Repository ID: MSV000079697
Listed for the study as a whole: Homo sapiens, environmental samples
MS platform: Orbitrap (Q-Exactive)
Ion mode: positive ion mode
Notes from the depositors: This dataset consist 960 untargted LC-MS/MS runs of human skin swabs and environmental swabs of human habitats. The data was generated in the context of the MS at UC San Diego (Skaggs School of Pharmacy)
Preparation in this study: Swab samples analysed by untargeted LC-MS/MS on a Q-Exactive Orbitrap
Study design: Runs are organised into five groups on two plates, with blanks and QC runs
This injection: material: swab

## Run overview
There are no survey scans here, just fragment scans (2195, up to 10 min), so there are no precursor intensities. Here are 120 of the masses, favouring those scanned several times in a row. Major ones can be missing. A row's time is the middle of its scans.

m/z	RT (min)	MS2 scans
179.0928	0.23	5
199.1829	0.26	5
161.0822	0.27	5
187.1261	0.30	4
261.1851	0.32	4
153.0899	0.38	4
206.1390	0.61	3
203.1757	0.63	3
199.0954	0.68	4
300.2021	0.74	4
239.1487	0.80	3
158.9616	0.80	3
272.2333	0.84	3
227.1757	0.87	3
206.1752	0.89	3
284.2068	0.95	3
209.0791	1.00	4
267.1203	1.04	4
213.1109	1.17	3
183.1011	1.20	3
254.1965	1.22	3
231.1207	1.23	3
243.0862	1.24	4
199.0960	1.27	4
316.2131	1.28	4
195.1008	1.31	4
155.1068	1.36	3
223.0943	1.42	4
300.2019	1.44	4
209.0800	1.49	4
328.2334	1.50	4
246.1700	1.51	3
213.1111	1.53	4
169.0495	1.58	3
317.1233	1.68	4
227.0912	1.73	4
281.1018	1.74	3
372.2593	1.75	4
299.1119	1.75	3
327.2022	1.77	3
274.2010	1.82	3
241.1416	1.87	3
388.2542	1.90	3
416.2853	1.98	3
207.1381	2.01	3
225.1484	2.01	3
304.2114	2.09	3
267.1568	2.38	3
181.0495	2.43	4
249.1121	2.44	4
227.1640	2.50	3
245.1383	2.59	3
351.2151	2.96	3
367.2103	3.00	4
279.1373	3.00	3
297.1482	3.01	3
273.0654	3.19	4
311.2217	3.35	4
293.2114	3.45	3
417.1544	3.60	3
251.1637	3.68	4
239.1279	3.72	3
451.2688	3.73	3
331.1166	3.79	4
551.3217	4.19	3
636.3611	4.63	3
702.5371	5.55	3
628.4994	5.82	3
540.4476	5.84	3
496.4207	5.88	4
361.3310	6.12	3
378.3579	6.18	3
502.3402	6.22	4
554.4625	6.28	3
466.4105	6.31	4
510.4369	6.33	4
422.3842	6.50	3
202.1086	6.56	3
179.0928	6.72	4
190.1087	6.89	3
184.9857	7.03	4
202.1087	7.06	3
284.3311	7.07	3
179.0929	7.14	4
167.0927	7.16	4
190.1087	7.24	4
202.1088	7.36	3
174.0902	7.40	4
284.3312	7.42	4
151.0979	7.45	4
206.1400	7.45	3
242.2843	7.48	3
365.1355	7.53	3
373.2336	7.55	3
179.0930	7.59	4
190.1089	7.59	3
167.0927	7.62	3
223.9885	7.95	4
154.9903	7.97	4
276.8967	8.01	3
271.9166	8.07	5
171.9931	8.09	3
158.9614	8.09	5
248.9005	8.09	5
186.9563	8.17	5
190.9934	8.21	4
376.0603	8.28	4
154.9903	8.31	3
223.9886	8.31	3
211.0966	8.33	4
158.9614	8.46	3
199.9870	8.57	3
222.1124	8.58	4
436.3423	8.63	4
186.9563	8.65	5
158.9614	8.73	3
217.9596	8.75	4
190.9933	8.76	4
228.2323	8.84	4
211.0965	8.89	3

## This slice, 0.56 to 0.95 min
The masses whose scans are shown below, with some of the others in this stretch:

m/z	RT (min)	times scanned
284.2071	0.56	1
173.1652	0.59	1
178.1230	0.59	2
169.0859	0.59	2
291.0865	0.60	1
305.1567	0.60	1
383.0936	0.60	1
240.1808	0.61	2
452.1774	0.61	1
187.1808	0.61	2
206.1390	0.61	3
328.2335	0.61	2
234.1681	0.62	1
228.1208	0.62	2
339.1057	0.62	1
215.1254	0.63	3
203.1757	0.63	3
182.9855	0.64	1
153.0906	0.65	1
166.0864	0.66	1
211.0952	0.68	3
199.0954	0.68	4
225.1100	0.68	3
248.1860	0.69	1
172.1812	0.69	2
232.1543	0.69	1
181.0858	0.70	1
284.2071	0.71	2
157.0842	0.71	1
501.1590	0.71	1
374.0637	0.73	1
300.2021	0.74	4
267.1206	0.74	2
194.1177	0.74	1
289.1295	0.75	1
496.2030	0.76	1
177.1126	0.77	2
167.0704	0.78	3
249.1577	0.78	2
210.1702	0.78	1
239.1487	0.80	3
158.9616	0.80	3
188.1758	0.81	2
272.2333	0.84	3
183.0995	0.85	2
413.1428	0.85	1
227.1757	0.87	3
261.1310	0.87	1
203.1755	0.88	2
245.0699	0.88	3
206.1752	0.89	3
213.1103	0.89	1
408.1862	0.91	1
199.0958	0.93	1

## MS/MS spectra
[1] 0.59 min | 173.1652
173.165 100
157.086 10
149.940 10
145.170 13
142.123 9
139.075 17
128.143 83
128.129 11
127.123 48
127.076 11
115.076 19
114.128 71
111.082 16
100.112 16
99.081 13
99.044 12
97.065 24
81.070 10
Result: Likely formula C9H20N2O ([M+H]+, ion C9H21N2O+).
Peak assignments:
173.165 C9H21N2O+ (precursor)
145.170 C8H21N2+ loss of CO
142.123 C8H16NO+ loss of CH5N
128.143 C8H18N+ loss of CH3NO
127.123 C7H15N2+ loss of C2H6O
114.128 C7H16N+ loss of C2H5NO
100.112 C6H14N+ loss of C3H7NO
99.081 C6H11O+ loss of C3H10N2
81.070 C6H9+

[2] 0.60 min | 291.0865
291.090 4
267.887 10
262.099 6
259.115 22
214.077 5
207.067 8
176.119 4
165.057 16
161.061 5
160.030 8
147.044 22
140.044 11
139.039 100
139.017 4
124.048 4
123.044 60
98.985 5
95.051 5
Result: [M+H]+ of C15H14O6, probably epicatechin, Oc1cc(O)c2c(c1)OC(c1ccc(O)c(O)c1)C(O)C2. Likely class: Flavonoids.
Chance of each structure for C15H14O6 [M+H]+:
epicatechin, Oc1cc(O)c2c(c1)OC(c1ccc(O)c(O)c1)C(O)C2 (0.79)
Oc1cc(O)c(CC2OC2c2ccc(O)c(O)c2)c(O)c1 (0.03)
other (0.18)
Peak assignments:
291.090 C15H15O6+ (precursor)
147.044 C9H7O2+
139.039 C7H7O3+
123.044 C7H7O2+

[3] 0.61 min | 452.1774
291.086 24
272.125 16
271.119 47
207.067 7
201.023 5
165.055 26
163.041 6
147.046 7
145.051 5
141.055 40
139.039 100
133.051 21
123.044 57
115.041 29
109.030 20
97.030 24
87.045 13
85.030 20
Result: Likely formula C18H26O12 ([M+NH4]+, ion C18H30NO12+).
Peak assignments:
291.086 C15H15O6+
272.125 C13H20O6+•
271.119 C13H19O6+
165.055 C9H9O3+
141.055 C7H9O3+
139.039 C7H7O3+
123.044 C7H7O2+

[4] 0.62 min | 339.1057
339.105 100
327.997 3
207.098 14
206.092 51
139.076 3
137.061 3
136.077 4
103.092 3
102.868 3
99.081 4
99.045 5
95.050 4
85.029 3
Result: Tentatively vanilloloside, COc1cc(CO)ccc1OC1OC(CO)C(O)C(O)C1O or a related isomer (C14H20O8, [M+Na]+).
Chance of each structure for C14H20O8 [M+Na]+:
vanilloloside, COc1cc(CO)ccc1OC1OC(CO)C(O)C(O)C1O (0.34)
3,4-Dimethoxyphenyl beta-D-glucoside, COc1ccc(OC2OC(CO)C(O)C(O)C2O)cc1OC (0.05)
taxicatin, COc1cc(OC)cc(OC2OC(CO)C(O)C(O)C2O)c1 (0.04)
other (0.57)
Peak assignments:
339.105 C14H20NaO8+ (precursor)
139.076 C8H11O2+
99.081 C6H11O+
99.045 C5H7O2+
95.050 C6H7O+
85.029 C4H5O2+

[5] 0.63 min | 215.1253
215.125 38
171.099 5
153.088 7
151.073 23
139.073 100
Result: Tentatively 2-N,4-N-bis(methoxymethyl)-1,3,5-triazine-2,4,6-triamine, COCNc1nc(N)nc(NCOC)n1 or a related isomer (C7H14N6O2, [M+H]+).

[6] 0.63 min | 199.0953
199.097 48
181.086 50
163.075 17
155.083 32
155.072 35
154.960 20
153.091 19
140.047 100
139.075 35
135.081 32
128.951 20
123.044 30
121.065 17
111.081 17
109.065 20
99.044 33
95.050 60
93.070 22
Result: Likely formula C10H14O4 ([M+H]+, ion C10H15O4+). This scan alone may not settle the call.
Peak assignments:
199.097 C10H15O4+ (precursor)
181.086 C10H13O3+ loss of H2O
163.075 C10H11O2+ loss of 2 H2O
153.091 C9H13O2+ loss of CH2O2
140.047 C7H8O3+•
139.075 C8H11O2+ loss of C2H4O2
135.081 C9H11O+ loss of CH2O2 + H2O
123.044 C7H7O2+ loss of C3H8O2
121.065 C8H9O+ loss of C2H6O3
111.081 C7H11O+ loss of C3H4O3
109.065 C7H9O+ loss of C3H6O3
99.044 C5H7O2+
95.050 C6H7O+
93.070 C7H9+

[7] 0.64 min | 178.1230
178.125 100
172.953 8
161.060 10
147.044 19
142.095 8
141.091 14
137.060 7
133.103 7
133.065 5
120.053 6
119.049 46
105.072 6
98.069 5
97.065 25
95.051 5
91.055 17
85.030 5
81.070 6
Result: Mass differences fit C2H7N to 133.065, C3H9N to 119.049. By mass alone: 97.065 C6H9O+, 91.055 C7H7+, 81.070 C6H9+. Commonly read as 91.055 (benzyl or tropylium), though other structures fit. No confident formula. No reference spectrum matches.

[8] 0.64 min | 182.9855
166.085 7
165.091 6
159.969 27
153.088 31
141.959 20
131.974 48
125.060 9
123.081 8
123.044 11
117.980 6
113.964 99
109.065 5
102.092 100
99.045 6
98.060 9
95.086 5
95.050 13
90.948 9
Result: Reads as iron adduct ion (FeC5H7N2O2+).

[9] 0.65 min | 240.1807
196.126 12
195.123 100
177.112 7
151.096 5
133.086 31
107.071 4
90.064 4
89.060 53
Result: [M+NH4]+ of C10H22O5, probably 3,6,9,12-Tetraoxatetradecan-1-ol, CCOCCOCCOCCOCCO. Likely class: Organooxygen compounds.
Chance of each structure for C10H22O5 [M+NH4]+:
3,6,9,12-Tetraoxatetradecan-1-ol, CCOCCOCCOCCOCCO (0.73)
other (0.27)
Peak assignments:
195.123 C8H19O5+ loss of C2H7N
177.112 C8H17O4+
151.096 C6H15O4+ loss of C4H11NO
107.071 C4H11O3+
89.060 C4H9O2+

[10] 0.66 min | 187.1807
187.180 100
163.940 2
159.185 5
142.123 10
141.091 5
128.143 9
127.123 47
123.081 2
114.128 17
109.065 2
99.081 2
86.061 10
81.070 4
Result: Likely formula C10H22N2O ([M+H]+, ion C10H23N2O+).
Peak assignments:
187.180 C10H23N2O+ (precursor)
159.185 C9H23N2+ loss of CO
142.123 C8H16NO+ loss of C2H7N
128.143 C8H18N+ loss of C2H5NO
127.123 C7H15N2+ loss of C3H8O
114.128 C7H16N+ loss of C3H7NO
99.081 C6H11O+ loss of C4H12N2
86.061 C4H8NO+
81.070 C6H9+

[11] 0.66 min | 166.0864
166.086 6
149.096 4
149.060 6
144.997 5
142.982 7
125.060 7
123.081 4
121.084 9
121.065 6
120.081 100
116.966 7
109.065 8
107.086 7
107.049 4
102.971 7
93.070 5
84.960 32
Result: [M+H]+ of C9H11NO2, probably Phenylalanine, NC(Cc1ccccc1)C(=O)O.
Chance of each structure for C9H11NO2 [M+H]+:
Phenylalanine, NC(Cc1ccccc1)C(=O)O (0.79)
other (0.21)
Peak assignments:
166.086 C9H12NO2+ (precursor)
149.060 C9H9O2+ loss of NH3
125.060 C7H9O2+ loss of C2H3N
123.081 C8H11O+ loss of HNCO
121.065 C8H9O+ loss of CH3NO
120.081 C8H10N+ phenylalanine immonium
109.065 C7H9O+ loss of C2H3NO
107.086 C8H11+ loss of CHNO2
107.049 C7H7O+ loss of C2H5NO
93.070 C7H9+ loss of C2H3NO2

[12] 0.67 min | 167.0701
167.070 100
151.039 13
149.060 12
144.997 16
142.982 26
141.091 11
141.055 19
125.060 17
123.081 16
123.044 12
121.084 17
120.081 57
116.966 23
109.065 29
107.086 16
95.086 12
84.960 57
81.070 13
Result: Mass differences fit H2O to 149.060, C2H2O to 125.060, CO2 to 123.081, C3H2O3 to 81.070. By mass alone: 141.055 C7H9O3+, 125.060 C7H9O2+, 123.081 C8H11O+, 123.044 C7H7O2+, 109.065 C7H9O+, 107.086 C8H11+, 95.086 C7H11+, 81.070 C6H9+. No confident formula. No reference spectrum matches.

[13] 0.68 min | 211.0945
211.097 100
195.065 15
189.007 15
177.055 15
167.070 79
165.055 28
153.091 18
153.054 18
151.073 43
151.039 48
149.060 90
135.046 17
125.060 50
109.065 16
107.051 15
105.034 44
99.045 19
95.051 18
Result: Mass differences fit C2H4O2 to 151.073. By mass alone: 99.045 C5H7O2+. No confident formula. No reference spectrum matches.

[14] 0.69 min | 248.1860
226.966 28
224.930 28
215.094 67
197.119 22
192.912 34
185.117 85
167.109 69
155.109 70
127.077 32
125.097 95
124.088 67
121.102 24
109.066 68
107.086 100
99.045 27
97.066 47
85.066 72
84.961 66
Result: Tentative composition C12H26NO4+. This scan alone may not settle the call.

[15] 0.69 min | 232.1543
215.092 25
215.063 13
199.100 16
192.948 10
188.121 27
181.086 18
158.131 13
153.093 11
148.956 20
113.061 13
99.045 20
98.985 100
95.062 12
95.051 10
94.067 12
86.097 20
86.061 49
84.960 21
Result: The ion is C11H22NO4+. This scan alone may not settle the call. Some main peaks are unassigned, so the spectrum may be mixed.

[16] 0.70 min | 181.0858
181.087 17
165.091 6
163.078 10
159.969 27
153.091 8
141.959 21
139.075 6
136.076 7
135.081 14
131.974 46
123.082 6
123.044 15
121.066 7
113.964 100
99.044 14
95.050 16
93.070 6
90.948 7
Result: Tentative composition C10H13O3+. Some main peaks are unassigned, so the spectrum may be mixed.

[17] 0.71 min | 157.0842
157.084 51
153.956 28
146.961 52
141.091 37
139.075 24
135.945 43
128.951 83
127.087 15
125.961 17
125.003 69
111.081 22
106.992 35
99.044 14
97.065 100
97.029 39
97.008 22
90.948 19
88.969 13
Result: Tentative composition C6H14NaO3+. The call may need more than this one scan. Some main peaks are unassigned, so the spectrum may be mixed.

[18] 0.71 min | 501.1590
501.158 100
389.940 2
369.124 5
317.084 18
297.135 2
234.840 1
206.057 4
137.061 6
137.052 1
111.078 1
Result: Tentative composition C20H30NaO13+.
Chance of each structure for C20H30O13 [M+Na]+:
Kelampayoside A, COc1cc(OC2OC(COC3OCC(O)(CO)C3O)C(O)C(O)C2O)cc(OC)c1OC (0.19)
other (0.81)
Peak assignments:
501.158 C20H30NaO13+ (precursor)
317.084 C11H18NaO9+
297.135 C15H21O6+
206.057 C11H10O4+•
111.078 C5H12NaO+

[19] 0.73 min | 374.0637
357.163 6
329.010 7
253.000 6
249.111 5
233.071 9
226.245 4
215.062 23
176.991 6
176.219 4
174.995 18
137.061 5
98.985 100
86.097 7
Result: Candidate ion formulas, none certain: C15H17ClNO8+ 0.09. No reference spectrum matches.

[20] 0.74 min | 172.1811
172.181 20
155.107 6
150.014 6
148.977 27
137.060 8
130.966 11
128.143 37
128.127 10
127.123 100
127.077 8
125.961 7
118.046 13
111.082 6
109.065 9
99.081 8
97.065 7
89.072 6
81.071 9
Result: Tentative composition C9H22N3+.
Peak assignments:
172.181 C9H22N3+ (precursor)
128.143 C8H18N+ loss of CH4N2
127.123 C7H15N2+ loss of C2H7N

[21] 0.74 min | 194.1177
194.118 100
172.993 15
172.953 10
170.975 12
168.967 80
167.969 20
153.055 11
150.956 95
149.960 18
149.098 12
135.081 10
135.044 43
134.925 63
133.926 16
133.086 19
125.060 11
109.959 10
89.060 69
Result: Tentative composition C11H16NO2+. Some main peaks are unassigned, so the spectrum may be mixed.

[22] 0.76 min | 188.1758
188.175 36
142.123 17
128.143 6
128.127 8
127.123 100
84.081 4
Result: Tentative composition C9H22N3O+.
Peak assignments:
188.175 C9H22N3O+ (precursor)
142.123 C8H16NO+ loss of CH6N2
128.143 C8H18N+ loss of CH4N2O
127.123 C7H15N2+ loss of C2H7NO
84.081 C5H10N+

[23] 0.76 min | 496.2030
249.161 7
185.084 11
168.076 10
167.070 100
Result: Likely formula C20H30O13 ([M+NH4]+, ion C20H34NO13+).
Peak assignments:
185.084 C12H11NO+•
167.070 C9H11O3+

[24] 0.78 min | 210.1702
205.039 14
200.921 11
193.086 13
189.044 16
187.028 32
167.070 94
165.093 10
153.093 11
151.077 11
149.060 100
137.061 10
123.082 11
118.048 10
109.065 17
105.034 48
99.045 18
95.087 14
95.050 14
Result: No confident formula. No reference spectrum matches.

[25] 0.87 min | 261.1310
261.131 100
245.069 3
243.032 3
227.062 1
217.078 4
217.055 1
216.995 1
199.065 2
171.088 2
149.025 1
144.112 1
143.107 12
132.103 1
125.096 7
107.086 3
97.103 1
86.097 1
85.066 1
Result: Tentatively pentaethylene glycol, OCCOCCOCCOCCOCCO or a related isomer (C10H22O6, [M+Na]+). This ion alone may not settle the call.
Peak assignments:
261.131 C10H22NaO6+ (precursor)
143.107 C8H15O2+
125.096 C8H13O+
107.086 C8H11+

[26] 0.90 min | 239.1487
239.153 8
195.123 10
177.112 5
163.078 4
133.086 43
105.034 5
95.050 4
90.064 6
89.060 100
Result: Elutes with scan 25, and the two masses fit one molecule, C10H22O6, as [M+Na]+ there and [M+H]+ here. [M+H]+ of C10H22O6, probably pentaethylene glycol, OCCOCCOCCOCCOCCO. Likely class: Organooxygen compounds.
Chance of each structure for C10H22O6 [M+H]+:
pentaethylene glycol, OCCOCCOCCOCCOCCO (0.77)
other (0.23)
Peak assignments:
195.123 C8H19O5+ loss of C2H4O
177.112 C8H17O4+ loss of C2H6O2
133.086 C6H13O3+
105.034 C7H5O+
95.050 C6H7O+
89.060 C4H9O2+

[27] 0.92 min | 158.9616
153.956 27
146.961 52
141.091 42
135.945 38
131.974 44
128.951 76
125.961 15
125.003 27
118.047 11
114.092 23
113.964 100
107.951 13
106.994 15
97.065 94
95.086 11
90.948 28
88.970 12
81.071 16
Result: Likely salt cluster ion.

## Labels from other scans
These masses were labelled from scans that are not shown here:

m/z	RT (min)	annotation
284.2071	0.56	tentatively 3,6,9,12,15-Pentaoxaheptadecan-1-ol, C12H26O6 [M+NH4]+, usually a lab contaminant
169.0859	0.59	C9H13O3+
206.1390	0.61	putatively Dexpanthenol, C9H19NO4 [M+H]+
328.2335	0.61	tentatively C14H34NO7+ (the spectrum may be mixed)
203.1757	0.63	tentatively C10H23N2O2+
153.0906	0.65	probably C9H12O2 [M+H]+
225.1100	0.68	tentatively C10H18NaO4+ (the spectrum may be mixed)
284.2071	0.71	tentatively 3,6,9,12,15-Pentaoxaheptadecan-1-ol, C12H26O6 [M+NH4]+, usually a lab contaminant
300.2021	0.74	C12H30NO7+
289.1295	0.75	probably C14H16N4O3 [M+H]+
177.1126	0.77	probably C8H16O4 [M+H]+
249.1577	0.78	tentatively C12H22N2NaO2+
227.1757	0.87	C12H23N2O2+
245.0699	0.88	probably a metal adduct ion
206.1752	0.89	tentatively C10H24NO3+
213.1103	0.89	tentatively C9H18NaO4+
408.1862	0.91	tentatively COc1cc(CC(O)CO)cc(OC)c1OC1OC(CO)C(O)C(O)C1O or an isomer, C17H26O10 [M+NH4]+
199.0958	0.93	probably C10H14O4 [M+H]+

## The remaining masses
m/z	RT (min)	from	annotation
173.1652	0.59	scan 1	probably C9H20N2O [M+H]+
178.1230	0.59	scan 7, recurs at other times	unassigned (perhaps background, or a peak's tail)
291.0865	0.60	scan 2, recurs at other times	likely epicatechin, C15H14O6 [M+H]+ (perhaps background, or a peak's tail)
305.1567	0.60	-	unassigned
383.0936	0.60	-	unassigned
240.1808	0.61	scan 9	likely 3,6,9,12-Tetraoxatetradecan-1-ol, C10H22O5 [M+NH4]+, usually a lab contaminant
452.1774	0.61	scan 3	probably C18H26O12 [M+NH4]+
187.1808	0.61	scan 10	probably C10H22N2O [M+H]+
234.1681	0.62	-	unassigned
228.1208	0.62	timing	probably [M+Na]+ of the molecule that gives 206.1390 (putatively Dexpanthenol)
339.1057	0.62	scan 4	tentatively vanilloloside or an isomer, C14H20O8 [M+Na]+
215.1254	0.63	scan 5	tentatively 2-N,4-N-bis(methoxymethyl)-1,3,5-triazine-2,4,6-triamine or an isomer, C7H14N6O2 [M+H]+, usually a lab contaminant
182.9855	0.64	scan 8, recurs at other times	probably an iron adduct ion (perhaps background, or a peak's tail)
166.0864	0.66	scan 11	likely Phenylalanine, C9H11NO2 [M+H]+
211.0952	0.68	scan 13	unassigned
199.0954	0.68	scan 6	probably C10H14O4 [M+H]+
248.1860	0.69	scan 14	tentatively C12H26NO4+
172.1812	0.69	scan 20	tentatively C9H22N3+
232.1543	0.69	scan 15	probably C11H22NO4+ (the spectrum may be mixed)
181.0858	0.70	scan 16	tentatively C10H13O3+ (the spectrum may be mixed)
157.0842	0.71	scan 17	tentatively C6H14NaO3+ (the spectrum may be mixed)
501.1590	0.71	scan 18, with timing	probably [M+Na]+ of the molecule that gives 496.2030 (C20H30O13)
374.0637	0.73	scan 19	unassigned
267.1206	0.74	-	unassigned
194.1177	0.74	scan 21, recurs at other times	tentatively C11H16NO2+ (the spectrum may be mixed) (perhaps background, or a peak's tail)
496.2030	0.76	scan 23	probably C20H30O13 [M+NH4]+
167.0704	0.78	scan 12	unassigned
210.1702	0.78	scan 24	unassigned
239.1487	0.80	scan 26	likely pentaethylene glycol, C10H22O6 [M+H]+, usually a lab contaminant
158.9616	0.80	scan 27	probably a salt cluster ion
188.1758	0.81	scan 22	tentatively C9H22N3O+
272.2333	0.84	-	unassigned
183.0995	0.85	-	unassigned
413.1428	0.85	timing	probably [M+Na]+ of the molecule that gives 408.1862 (tentatively COc1cc(CC(O)CO)cc(OC)c1OC1OC(CO)C(O)C(O)C1O or an isomer)
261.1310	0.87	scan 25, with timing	probably [M+Na]+ of the molecule that gives 239.1487 (likely pentaethylene glycol), usually a lab contaminant
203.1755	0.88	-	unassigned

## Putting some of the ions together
- At 0.61 min, 2 masses probably come from one molecule, putatively Dexpanthenol (C9H19NO4): 206.1390 [M+H]+ and 228.1208 [M+Na]+.
- At 0.76 min, 2 masses probably come from one molecule, C20H30O13: 496.2030 [M+NH4]+ and 501.1590 [M+Na]+.
- At 0.80 min, 2 masses probably come from one molecule, likely pentaethylene glycol (C10H22O6), usually a lab contaminant: 239.1487 [M+H]+ and 261.1310 [M+Na]+.
- At 0.91 min, 2 masses probably come from one molecule, tentatively COc1cc(CC(O)CO)cc(OC)c1OC1OC(CO)C(O)C(O)C1O or an isomer (C17H26O10): 408.1862 [M+NH4]+ and 413.1428 [M+Na]+.